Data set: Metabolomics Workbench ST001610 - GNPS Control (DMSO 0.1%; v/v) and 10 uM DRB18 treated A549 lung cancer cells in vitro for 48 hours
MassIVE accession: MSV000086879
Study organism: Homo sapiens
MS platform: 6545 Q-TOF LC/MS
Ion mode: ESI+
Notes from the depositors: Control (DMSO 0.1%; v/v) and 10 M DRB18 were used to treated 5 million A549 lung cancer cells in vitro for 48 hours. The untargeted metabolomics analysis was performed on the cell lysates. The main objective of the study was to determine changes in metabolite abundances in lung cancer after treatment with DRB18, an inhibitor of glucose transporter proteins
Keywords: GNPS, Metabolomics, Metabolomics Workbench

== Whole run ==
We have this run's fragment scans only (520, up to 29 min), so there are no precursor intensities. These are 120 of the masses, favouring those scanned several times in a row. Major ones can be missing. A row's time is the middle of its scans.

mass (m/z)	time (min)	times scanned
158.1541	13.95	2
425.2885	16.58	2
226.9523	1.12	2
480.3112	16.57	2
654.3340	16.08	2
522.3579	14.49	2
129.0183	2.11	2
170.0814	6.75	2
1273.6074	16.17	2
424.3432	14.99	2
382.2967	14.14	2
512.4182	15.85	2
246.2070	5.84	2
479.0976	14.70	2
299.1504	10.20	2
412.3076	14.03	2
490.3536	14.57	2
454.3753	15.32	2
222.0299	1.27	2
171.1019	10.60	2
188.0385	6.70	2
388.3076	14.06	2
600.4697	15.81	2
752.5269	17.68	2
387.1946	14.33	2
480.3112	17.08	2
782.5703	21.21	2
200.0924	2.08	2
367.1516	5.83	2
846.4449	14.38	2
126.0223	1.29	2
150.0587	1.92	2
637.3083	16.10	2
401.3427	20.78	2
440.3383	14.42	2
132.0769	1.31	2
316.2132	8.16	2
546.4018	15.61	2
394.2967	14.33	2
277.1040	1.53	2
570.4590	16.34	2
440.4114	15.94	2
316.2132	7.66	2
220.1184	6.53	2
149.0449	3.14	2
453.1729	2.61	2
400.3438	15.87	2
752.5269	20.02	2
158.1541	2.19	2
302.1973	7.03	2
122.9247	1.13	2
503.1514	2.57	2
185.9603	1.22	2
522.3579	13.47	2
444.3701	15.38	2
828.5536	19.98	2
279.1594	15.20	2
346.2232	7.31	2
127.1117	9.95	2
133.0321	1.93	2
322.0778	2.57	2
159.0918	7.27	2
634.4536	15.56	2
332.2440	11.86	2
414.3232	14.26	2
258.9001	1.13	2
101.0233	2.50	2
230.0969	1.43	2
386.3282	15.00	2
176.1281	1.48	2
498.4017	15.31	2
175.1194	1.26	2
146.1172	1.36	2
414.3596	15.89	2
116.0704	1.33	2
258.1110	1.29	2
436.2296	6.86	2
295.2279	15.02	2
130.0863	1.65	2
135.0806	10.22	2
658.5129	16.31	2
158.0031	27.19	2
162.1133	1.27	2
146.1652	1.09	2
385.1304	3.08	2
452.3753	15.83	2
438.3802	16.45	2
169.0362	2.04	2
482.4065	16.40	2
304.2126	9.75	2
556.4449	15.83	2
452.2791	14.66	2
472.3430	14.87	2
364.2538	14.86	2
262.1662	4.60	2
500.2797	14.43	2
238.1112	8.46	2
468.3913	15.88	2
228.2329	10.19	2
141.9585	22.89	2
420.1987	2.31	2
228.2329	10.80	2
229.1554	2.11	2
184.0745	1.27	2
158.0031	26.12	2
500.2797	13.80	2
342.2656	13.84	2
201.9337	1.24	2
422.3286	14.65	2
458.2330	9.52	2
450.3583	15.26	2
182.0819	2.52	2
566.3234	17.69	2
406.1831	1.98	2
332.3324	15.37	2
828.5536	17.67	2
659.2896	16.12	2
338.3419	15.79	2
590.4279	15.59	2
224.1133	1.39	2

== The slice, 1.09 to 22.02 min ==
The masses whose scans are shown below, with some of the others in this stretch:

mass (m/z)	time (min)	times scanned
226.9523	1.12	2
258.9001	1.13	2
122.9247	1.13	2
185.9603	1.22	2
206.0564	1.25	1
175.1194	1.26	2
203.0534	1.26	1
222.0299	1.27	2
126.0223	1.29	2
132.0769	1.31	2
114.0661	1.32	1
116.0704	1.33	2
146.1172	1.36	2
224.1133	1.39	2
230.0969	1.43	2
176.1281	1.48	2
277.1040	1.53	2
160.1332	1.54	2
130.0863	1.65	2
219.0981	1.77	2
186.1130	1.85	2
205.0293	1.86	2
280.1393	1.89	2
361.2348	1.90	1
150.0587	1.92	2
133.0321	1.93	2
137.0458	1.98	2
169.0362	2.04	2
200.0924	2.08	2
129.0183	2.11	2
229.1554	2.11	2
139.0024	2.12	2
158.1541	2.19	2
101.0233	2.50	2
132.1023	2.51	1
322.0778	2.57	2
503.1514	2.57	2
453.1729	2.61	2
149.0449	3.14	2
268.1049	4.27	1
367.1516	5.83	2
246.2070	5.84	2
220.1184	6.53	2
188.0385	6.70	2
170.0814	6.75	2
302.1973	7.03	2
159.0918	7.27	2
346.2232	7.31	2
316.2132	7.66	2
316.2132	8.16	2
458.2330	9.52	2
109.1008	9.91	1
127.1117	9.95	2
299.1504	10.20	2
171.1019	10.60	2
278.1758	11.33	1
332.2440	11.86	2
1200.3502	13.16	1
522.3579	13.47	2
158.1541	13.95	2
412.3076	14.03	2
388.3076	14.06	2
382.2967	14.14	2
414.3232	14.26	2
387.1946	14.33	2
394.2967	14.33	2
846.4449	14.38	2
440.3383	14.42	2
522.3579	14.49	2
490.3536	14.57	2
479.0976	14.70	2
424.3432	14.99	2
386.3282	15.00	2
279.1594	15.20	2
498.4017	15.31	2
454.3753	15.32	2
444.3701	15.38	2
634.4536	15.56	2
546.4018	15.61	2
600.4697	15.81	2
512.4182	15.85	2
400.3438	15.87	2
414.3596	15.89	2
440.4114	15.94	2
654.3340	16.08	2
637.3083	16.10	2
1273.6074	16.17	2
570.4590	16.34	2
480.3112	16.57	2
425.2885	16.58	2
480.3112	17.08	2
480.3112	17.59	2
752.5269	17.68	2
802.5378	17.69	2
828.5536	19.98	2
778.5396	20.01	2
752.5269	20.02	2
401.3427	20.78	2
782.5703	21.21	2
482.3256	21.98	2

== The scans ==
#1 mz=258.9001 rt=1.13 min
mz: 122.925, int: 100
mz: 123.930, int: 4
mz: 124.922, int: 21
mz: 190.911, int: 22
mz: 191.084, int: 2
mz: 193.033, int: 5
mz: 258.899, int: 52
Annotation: Reads as inorganic or metal-containing ion.

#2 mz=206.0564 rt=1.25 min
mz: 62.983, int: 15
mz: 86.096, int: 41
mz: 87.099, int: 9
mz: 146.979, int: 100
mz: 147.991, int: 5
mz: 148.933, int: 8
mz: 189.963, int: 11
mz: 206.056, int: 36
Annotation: Composition C5H14NNaO4P+; not identified further. A better scan would help confirm this. Some main peaks are unassigned, so the spectrum may be mixed.

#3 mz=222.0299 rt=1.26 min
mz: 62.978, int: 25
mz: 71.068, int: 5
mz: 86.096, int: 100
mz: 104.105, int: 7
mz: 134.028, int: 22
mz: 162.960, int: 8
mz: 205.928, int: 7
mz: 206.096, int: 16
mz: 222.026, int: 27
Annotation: Composition C5H14KNO4P+; not identified further. Another ion of the same compound would help confirm this.
Fragment ions: m/z 86.096 C5H12N+ | m/z 222.026 precursor

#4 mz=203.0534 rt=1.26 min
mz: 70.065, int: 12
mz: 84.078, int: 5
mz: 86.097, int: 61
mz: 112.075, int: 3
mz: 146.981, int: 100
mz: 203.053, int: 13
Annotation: Not annotated.

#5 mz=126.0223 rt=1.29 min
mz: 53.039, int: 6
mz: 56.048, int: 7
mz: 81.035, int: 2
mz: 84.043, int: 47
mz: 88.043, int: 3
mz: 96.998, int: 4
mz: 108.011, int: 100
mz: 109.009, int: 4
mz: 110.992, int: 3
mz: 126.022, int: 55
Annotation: Likely Taurine, NCCS(=O)(=O)O (C2H7NO3S, [M+H]+).
Fragment ions: m/z 108.011 C2H6NO2S+ loss of H2O | m/z 126.022 precursor
Candidates for C2H7NO3S [M+H]+, with the chance of each: Taurine, NCCS(=O)(=O)O, p=89% | other, p=11%

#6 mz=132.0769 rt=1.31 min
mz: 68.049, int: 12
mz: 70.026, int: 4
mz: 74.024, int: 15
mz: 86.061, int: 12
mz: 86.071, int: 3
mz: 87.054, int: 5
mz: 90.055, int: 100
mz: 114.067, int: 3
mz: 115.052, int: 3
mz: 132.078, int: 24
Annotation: Likely Creatine, CN(CC(=O)O)C(=N)N (C4H9N3O2, [M+H]+).
Fragment ions: m/z 74.024 C2H4NO2+ loss of C2H6N2 | m/z 87.054 C3H7N2O+ loss of CH3NO | m/z 90.055 C3H8NO2+ loss of CH2N2 | m/z 132.078 precursor
Candidates for C4H9N3O2 [M+H]+, with the chance of each: Creatine, CN(CC(=O)O)C(=N)N, p=85% | other, p=15%

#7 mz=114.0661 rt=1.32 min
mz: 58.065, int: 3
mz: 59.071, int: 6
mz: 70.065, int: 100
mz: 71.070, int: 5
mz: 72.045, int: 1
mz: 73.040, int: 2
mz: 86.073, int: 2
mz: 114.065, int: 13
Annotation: Likely formula C4H7N3O ([M+H]+, ion C4H8N3O+).

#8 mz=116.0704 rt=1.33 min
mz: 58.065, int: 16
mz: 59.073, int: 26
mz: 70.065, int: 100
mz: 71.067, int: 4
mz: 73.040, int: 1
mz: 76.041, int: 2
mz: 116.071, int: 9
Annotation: Best structure, with high confidence: Proline, O=C(O)C1CCCN1 (C5H9NO2, [M+H]+).
Fragment ions: m/z 58.065 C3H8N+ loss of C2H2O2 | m/z 70.065 C4H8N+ pyrrolinium (proline/pyrrolidine immonium) | m/z 116.071 precursor
Candidates for C5H9NO2 [M+H]+, with the chance of each: Proline, O=C(O)C1CCCN1, p=91% | other, p=9%

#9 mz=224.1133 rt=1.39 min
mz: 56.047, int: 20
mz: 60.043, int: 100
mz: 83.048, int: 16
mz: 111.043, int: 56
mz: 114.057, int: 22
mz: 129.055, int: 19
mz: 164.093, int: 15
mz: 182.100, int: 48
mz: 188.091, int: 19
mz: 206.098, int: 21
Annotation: Likely formula C8H17NO6 ([M+H]+, ion C8H18NO6+). A better scan would help confirm this.
Fragment ions: m/z 60.043 C2H6NO+ | m/z 111.043 C6H7O2+ | m/z 129.055 C6H9O3+ | m/z 188.091 C8H14NO4+ loss of 2 H2O
Candidates for C8H17NO6 [M+H]+, with the chance of each: N-(1,3,4,5,6-pentahydroxyhexan-2-yl)acetamide, CC(=O)NC(CO)C(O)C(O)C(O)CO, p=36% | N-[(2S,3R,4R,5R)-2,3,4,5,6-pentahydroxyhexyl]acetamide, CC(=O)NCC(O)C(O)C(O)C(O)CO, p=22% | N-(1,2,3,5-tetrahydroxy-4-methoxypentyl)acetamide, COC(CO)C(O)C(O)C(O)NC(C)=O, p=4% | CC(=O)NC(CO)C(O)C(CO)OCO, p=3% | other, p=35%

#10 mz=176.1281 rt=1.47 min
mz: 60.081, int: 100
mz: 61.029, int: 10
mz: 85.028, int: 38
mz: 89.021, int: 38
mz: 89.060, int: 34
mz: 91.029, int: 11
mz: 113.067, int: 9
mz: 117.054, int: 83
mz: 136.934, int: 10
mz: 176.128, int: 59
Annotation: Composition C8H18NO3+; not identified further.
Fragment ions: m/z 60.081 C3H10N+ | m/z 61.029 C2H5O2+ | m/z 85.028 C4H5O2+ | m/z 89.060 C4H9O2+ loss of C4H9NO | m/z 117.054 C5H9O3+ loss of C3H9N | m/z 176.128 precursor
Candidates for C8H18NO3 [M]+, with the chance of each: (3-carboxy-3-methoxypropyl)-trimethylazanium, COC(CC[N+](C)(C)C)C(=O)O, p=14% | COC(=O)C(O)CC[N+](C)(C)C (in silico), p=6% | other, p=80%

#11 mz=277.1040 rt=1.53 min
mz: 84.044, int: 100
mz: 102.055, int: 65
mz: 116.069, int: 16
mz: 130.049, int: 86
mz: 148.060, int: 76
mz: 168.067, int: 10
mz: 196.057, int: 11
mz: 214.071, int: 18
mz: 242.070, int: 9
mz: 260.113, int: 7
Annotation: Likely .gamma.-Glutamyl-L-glutamic Acid, NC(CCC(=O)NC(CCC(=O)O)C(=O)O)C(=O)O (C10H16N2O7, [M+H]+).
Fragment ions: m/z 84.044 C4H6NO+ | m/z 102.055 C4H8NO2+ from *CCC(N)C(=O)O | m/z 130.049 C5H8NO3+ from *C(=O)CCC(N)C(=O)O | m/z 148.060 C5H10NO4+ from *NC(CCC(=O)O)C(=O)O | m/z 214.071 C9H12NO5+ loss of CH5NO2
Candidates for C10H16N2O7 [M+H]+, with the chance of each: .gamma.-Glutamyl-L-glutamic Acid, NC(CCC(=O)NC(CCC(=O)O)C(=O)O)C(=O)O, p=81% | Glu-glu, NC(CCC(=O)O)C(=O)NC(CCC(=O)O)C(=O)O, p=5% | other, p=14%

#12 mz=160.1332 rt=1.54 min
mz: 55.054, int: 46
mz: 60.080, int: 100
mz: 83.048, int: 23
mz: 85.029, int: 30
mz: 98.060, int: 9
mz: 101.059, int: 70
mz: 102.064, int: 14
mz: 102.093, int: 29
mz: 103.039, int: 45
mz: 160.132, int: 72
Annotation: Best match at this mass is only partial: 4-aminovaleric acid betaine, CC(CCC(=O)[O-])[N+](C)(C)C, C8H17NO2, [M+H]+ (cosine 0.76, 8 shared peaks). Candidate ion formulas, none certain: C8H18NO2+ 0.38. Mass differences fit C3H9N to 101.059. Low-mass fragments fit 60.080 C3H10N+, 55.054 C4H7+.

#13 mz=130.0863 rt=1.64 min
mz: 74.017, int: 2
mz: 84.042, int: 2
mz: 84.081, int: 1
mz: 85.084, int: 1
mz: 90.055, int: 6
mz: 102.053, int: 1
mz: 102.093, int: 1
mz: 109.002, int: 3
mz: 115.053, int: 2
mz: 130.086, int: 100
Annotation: Likely formula C6H11NO2 ([M+H]+, ion C6H12NO2+).

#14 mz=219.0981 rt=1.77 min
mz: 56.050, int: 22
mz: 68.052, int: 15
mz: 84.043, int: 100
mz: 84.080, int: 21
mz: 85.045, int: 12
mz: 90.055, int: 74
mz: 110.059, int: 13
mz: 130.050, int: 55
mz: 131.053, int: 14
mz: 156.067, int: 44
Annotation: Best ion formula, uncertain: C8H15N2O5+. This spectrum alone may not be enough to confirm it.

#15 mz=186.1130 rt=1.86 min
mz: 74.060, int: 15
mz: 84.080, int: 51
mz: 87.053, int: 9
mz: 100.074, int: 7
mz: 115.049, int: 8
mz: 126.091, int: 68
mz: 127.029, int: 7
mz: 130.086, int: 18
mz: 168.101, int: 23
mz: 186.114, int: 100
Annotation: Likely formula C9H15NO3 ([M+H]+, ion C9H16NO3+). A better scan would help confirm this.
Fragment ions: m/z 74.060 C3H8NO+ | m/z 84.080 C5H10N+ | m/z 126.091 C7H12NO+ loss of C2H4O2 | m/z 130.086 C6H12NO2+ loss of C3H4O | m/z 186.114 precursor
Candidates for C9H15NO3 [M+H]+, with the chance of each: 2-(1-acetylpiperidin-2-yl)acetic acid, CC(=O)N1CCCCC1CC(=O)O, p=14% | other, p=86%

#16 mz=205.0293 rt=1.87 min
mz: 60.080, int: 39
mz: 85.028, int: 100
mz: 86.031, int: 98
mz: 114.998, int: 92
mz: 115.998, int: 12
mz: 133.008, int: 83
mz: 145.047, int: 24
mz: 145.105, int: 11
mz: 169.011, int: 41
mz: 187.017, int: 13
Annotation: Mass differences fit H2O to 187.017. Low-mass fragments fit 85.028 C4H5O2+. Commonly read as 85.028 (the acylcarnitine marker), though other structures fit.

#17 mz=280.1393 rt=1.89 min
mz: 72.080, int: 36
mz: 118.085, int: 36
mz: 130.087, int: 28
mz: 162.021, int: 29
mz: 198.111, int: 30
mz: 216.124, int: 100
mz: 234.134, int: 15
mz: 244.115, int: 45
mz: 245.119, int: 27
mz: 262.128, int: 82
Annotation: Best ion formula, uncertain: C11H22NO7+. A better scan would help confirm this.

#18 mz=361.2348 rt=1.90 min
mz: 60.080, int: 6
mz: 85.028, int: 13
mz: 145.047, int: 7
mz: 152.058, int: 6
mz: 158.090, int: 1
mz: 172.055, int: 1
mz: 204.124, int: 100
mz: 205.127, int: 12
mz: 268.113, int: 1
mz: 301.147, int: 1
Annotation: Low-mass fragments fit 85.028 C4H5O2+, 60.080 C3H10N+.

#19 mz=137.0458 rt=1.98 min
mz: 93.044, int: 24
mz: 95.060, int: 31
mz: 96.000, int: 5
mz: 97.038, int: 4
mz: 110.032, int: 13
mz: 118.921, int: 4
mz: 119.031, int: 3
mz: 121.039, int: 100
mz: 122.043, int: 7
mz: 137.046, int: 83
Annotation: Best ion formula, uncertain: C5H5N4O+. This spectrum alone may not be enough to confirm it. Some main peaks are unassigned, so the spectrum may be mixed.

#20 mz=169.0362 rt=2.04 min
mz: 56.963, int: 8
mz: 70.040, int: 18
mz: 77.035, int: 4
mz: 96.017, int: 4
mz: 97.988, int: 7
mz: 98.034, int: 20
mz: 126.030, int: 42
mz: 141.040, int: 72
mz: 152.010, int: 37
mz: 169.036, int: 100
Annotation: Likely Uric acid, O=c1[nH]c(=O)c2[nH]c(O)nc2[nH]1 (C5H4N4O3, [M+H]+). Likely class: Imidazopyrimidines. A better scan would help confirm this.
Fragment ions: m/z 97.988 C3NO3+ loss of C2H5N3 | m/z 98.034 C3H4N3O+ loss of C2HNO2 | m/z 126.030 C4H4N3O2+ loss of HNCO | m/z 141.040 C4H5N4O2+ loss of CO | m/z 169.036 precursor
Candidates for C5H4N4O3 [M+H]+, with the chance of each: Uric acid, O=c1[nH]c(=O)c2[nH]c(O)nc2[nH]1, p=80% | 2,4-dihydro-1H-pyrazolo[4,3-d]pyrimidine-3,5,7-trione, O=c1[nH]c(=O)c2[nH][nH]c(=O)c2[nH]1, p=3% | other, p=17%

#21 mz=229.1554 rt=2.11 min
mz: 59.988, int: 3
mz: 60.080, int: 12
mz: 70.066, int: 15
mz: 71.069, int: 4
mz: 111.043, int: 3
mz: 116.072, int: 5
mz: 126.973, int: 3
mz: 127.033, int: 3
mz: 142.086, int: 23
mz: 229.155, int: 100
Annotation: Best ion formula, uncertain: C11H21N2O3+.
Fragment ions: m/z 60.080 C3H10N+ | m/z 70.066 C4H8N+ | m/z 111.043 C6H7O2+ | m/z 142.086 C7H12NO2+ loss of C4H9NO | m/z 229.155 precursor

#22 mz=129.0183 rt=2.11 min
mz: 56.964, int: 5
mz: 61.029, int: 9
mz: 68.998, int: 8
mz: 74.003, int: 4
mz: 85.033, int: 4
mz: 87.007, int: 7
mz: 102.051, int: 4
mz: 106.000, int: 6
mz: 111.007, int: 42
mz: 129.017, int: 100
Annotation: Best ion formula, uncertain: C5H5O4+. This spectrum alone may not be enough to confirm it.
Fragment ions: m/z 68.998 C3HO2+ loss of C2H4O2 | m/z 87.007 C3H3O3+ loss of C2H2O | m/z 111.007 C5H3O3+ loss of H2O | m/z 129.017 precursor

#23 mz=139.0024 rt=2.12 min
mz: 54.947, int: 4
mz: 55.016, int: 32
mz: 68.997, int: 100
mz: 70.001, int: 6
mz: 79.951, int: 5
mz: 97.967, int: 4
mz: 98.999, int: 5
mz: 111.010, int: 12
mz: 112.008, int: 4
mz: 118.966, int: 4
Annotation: Best ion formula, uncertain: C6H3O4+. This spectrum alone may not be enough to confirm it.
Fragment ions: m/z 68.997 C3HO2+ loss of C3H2O2
Candidates for C6H4O5 [M+H-H2O]+, with the chance of each: 2-hydroxy-6-oxopyran-4-carboxylic acid, O=C(O)c1cc(O)oc(=O)c1, p=4% | 4-hydroxy-6-oxopyran-3-carboxylic acid, O=C(O)c1coc(=O)cc1O, p=4% | 4-hydroxy-6-oxopyran-2-carboxylic acid, O=C(O)c1cc(O)cc(=O)o1, p=3% | other, p=89%

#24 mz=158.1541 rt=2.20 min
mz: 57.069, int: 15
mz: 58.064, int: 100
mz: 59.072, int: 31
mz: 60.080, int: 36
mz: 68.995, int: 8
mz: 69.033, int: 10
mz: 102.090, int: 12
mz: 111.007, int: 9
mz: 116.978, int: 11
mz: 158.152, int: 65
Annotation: Best ion formula, uncertain: C9H20NO+.

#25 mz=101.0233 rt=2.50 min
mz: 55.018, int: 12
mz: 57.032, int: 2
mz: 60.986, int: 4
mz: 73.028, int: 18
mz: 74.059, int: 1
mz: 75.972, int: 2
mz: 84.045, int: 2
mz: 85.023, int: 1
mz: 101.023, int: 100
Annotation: Candidate ion formulas, none certain: C4H5O3+ 0.67. Under C4H5O3+: fragment formulas: 73.028 C3H5O2+, 55.018 C3H3O+. Mass differences fit CO to 73.028, CO2 to 57.032, CH2O2 to 55.018.

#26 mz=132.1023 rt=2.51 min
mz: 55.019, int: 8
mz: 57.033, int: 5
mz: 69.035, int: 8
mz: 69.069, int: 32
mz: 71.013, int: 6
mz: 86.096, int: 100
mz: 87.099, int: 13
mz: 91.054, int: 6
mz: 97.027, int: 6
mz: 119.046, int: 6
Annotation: Likely formula C6H13NO2 ([M+H]+, ion C6H14NO2+). A better scan would help confirm this.
Fragment ions: m/z 55.019 C3H3O+ | m/z 57.033 C3H5O+ loss of C3H9NO | m/z 69.069 C5H9+ loss of CH5NO2 | m/z 71.013 C3H3O2+ | m/z 86.096 C5H12N+ loss of CH2O2

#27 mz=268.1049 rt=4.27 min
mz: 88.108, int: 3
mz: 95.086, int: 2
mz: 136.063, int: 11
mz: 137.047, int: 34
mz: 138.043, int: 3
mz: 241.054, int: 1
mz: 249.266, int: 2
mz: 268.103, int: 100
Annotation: [M+H]+ of C10H13N5O4; best candidate, uncertain: Adenosine, Nc1ncnc2c1ncn2C1OC(CO)C(O)C1O.
Fragment ions: m/z 95.086 C7H11+ | m/z 136.063 C7H8N2O+• | m/z 137.047 C7H7NO2+• | m/z 268.103 precursor
Candidates for C10H13N5O4 [M+H]+, with the chance of each: Adenosine, Nc1ncnc2c1ncn2C1OC(CO)C(O)C1O, p=60% | 2'-Deoxyguanosine, N=c1nc(O)c2ncn(C3CC(O)C(CO)O3)c2[nH]1, p=3% | other, p=37%

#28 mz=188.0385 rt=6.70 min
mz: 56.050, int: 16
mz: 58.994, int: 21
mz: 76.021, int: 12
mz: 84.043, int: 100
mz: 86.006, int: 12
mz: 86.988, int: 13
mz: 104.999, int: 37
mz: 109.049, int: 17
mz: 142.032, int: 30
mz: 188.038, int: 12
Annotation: Mass differences fit CH2O2 to 142.032, C5H7NO3 to 58.994. Low-mass fragments fit 109.049 C3H9O4+, 56.050 C3H6N+.

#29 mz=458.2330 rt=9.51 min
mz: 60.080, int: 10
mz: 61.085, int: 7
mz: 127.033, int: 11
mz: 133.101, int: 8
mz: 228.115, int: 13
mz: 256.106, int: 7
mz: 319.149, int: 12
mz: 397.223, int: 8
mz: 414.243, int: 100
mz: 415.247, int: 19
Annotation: Low-mass fragments fit 133.101 C10H13+.

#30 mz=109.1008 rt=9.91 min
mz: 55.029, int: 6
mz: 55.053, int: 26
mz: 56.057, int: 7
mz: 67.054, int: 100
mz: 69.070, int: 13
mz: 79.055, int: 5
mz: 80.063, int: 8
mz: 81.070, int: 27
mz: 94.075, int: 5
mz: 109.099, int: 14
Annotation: Mass differences fit C2H4 to 81.070, C3H6 to 67.054. Low-mass fragments fit 81.070 C6H9+, 69.070 C5H9+, 67.054 C5H7+.

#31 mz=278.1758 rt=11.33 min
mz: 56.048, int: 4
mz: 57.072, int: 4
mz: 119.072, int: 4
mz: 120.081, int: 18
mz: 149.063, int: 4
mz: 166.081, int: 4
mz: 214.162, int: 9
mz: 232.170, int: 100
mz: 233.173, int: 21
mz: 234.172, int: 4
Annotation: Candidate ion formulas, none certain: C16H24NO3+ 0.86. The first would be C16H23NO3 as [M+H]+. Under C16H24NO3+: assigned product ions: 232.170 C15H22NO+, 120.081 C8H10N+. Mass differences fit CH2O2 to 232.170.

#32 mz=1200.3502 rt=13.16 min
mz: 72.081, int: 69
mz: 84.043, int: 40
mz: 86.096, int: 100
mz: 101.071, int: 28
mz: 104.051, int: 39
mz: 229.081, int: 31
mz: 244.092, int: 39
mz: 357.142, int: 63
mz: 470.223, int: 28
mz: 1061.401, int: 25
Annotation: Low-mass fragments fit 101.071 C4H9N2O+, 86.096 C5H12N+, 72.081 C4H10N+. Commonly read as 86.096 (leucine or isoleucine immonium), though other structures fit.

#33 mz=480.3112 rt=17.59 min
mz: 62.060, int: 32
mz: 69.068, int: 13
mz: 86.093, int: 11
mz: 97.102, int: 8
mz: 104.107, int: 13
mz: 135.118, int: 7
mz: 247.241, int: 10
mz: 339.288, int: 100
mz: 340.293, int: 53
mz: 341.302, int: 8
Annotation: Composition C23H47NO7P+; not identified further. A better scan would help confirm this.
Fragment ions: m/z 62.060 C2H8NO+ | m/z 104.107 C5H14NO+ | m/z 247.241 C18H31+ | m/z 339.288 C21H39O3+

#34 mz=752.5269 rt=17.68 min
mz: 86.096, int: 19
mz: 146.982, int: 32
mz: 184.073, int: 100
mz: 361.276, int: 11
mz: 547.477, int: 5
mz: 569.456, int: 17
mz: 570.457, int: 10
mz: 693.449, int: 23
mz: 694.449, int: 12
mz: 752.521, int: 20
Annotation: Best ion formula, uncertain: C42H75NO8P+.
Fragment ions: m/z 86.096 C5H12N+ | m/z 184.073 C5H15NO4P+ | m/z 361.276 C26H35N+• | m/z 693.449 C39H66O8P+ loss of C3H9N | m/z 752.521 precursor

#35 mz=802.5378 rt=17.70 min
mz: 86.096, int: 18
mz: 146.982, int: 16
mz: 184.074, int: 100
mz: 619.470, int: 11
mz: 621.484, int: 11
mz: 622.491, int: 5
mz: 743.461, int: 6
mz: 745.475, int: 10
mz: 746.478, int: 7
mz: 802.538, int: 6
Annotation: Best ion formula, uncertain: C44H78NNaO8P+.

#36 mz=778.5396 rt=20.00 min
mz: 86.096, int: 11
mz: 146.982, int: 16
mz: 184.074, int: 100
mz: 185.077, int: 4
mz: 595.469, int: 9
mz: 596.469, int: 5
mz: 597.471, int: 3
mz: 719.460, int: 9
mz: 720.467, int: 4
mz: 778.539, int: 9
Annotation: Best ion formula, uncertain: C42H78NNaO8P+. This spectrum alone may not be enough to confirm it.

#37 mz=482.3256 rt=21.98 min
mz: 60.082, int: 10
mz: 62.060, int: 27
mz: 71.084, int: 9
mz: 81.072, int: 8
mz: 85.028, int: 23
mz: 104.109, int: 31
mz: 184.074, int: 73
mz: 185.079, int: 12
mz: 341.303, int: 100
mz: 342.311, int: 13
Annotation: Mass differences fit C2H8NO4P to 341.303. Low-mass fragments fit 85.028 C4H5O2+, 62.060 C2H8NO+. Commonly read as 85.028 (the acylcarnitine marker), though other structures fit.

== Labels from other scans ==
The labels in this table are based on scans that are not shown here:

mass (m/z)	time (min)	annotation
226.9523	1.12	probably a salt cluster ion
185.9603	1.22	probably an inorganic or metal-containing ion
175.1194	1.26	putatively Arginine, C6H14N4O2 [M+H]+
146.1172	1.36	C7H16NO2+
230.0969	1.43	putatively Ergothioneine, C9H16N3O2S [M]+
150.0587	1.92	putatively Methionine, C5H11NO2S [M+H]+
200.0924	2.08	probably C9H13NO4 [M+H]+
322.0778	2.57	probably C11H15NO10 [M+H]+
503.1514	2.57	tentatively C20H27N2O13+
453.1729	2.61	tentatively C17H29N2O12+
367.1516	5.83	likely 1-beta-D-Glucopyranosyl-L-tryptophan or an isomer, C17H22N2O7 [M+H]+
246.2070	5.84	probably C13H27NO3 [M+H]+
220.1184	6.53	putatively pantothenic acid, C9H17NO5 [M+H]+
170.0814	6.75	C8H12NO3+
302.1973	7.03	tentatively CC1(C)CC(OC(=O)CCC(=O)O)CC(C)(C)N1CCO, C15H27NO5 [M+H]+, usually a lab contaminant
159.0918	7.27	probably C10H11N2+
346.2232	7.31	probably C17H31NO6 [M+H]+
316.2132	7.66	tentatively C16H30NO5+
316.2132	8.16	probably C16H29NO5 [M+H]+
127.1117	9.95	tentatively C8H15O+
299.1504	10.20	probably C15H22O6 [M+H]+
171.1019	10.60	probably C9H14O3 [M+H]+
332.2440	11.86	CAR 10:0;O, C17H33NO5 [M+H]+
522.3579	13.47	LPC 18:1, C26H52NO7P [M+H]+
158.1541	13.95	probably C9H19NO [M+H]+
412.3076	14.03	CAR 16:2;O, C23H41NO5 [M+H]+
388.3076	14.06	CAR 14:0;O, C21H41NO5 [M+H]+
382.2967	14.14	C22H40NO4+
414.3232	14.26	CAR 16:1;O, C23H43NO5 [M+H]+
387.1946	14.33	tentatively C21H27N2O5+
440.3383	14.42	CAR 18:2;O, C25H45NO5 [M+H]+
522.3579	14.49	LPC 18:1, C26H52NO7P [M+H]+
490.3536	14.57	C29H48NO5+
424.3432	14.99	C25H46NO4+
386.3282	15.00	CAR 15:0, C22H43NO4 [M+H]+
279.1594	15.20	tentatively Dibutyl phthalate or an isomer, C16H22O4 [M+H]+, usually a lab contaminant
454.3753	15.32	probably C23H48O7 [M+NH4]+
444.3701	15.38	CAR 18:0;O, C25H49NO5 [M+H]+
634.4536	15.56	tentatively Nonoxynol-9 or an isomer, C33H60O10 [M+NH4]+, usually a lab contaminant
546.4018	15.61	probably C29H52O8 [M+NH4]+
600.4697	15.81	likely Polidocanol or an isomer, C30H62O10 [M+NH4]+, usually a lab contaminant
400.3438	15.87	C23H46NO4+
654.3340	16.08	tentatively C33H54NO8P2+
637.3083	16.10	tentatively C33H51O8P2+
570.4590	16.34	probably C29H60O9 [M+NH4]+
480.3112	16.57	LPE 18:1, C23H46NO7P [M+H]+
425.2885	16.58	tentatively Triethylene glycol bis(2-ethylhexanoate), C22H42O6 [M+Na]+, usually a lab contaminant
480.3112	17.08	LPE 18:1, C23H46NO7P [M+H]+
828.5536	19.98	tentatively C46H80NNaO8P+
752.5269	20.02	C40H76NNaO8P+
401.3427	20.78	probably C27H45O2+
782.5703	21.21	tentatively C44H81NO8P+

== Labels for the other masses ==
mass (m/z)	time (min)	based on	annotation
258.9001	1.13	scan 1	probably an inorganic or metal-containing ion
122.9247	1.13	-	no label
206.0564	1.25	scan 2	probably C5H14NNaO4P+ (the spectrum may be mixed)
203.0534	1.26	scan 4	no label
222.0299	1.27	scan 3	probably C5H14KNO4P+
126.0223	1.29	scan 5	likely Taurine, C2H7NO3S [M+H]+
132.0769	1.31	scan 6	likely Creatine, C4H9N3O2 [M+H]+
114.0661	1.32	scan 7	probably C4H7N3O [M+H]+
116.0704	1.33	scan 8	Proline, C5H9NO2 [M+H]+
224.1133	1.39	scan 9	probably C8H17NO6 [M+H]+
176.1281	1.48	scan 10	C8H18NO3+
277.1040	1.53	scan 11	likely .gamma.-Glutamyl-L-glutamic Acid, C10H16N2O7 [M+H]+
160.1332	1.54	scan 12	no label
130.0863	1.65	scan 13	probably C6H11NO2 [M+H]+
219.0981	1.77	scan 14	tentatively C8H15N2O5+
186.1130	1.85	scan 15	probably C9H15NO3 [M+H]+
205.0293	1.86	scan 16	no label
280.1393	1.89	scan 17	tentatively C11H22NO7+
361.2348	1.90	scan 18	no label
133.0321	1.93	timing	probably [M+H-NH3]+ of the molecule that gives 150.0587 (putatively Methionine)
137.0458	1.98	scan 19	tentatively C5H5N4O+ (the spectrum may be mixed)
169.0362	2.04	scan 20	likely Uric acid, C5H4N4O3 [M+H]+
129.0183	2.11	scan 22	tentatively C5H5O4+
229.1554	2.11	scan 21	tentatively C11H21N2O3+
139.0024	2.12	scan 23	tentatively C6H3O4+
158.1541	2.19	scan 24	tentatively C9H20NO+
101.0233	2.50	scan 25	no label
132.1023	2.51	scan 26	probably C6H13NO2 [M+H]+
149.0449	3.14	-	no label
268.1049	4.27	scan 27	tentatively Adenosine, C10H13N5O4 [M+H]+
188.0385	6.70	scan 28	no label
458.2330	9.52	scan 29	no label
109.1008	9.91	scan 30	no label
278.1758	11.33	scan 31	no label
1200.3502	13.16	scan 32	no label
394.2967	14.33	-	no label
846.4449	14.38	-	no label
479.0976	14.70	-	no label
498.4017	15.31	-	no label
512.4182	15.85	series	probably a PEG-type polymer or detergent, one of a series 44.026 Da apart in neutral mass
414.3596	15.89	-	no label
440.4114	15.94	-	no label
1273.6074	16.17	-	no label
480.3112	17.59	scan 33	probably C23H47NO7P+
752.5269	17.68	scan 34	tentatively C42H75NO8P+
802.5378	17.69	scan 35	tentatively C44H78NNaO8P+
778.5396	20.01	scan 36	tentatively C42H78NNaO8P+
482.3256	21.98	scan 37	no label

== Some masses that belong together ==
- At 1.92 min, 2 masses probably come from one molecule, putatively Methionine (C5H11NO2S): 150.0587 [M+H]+ and 133.0321 [M+H-NH3]+.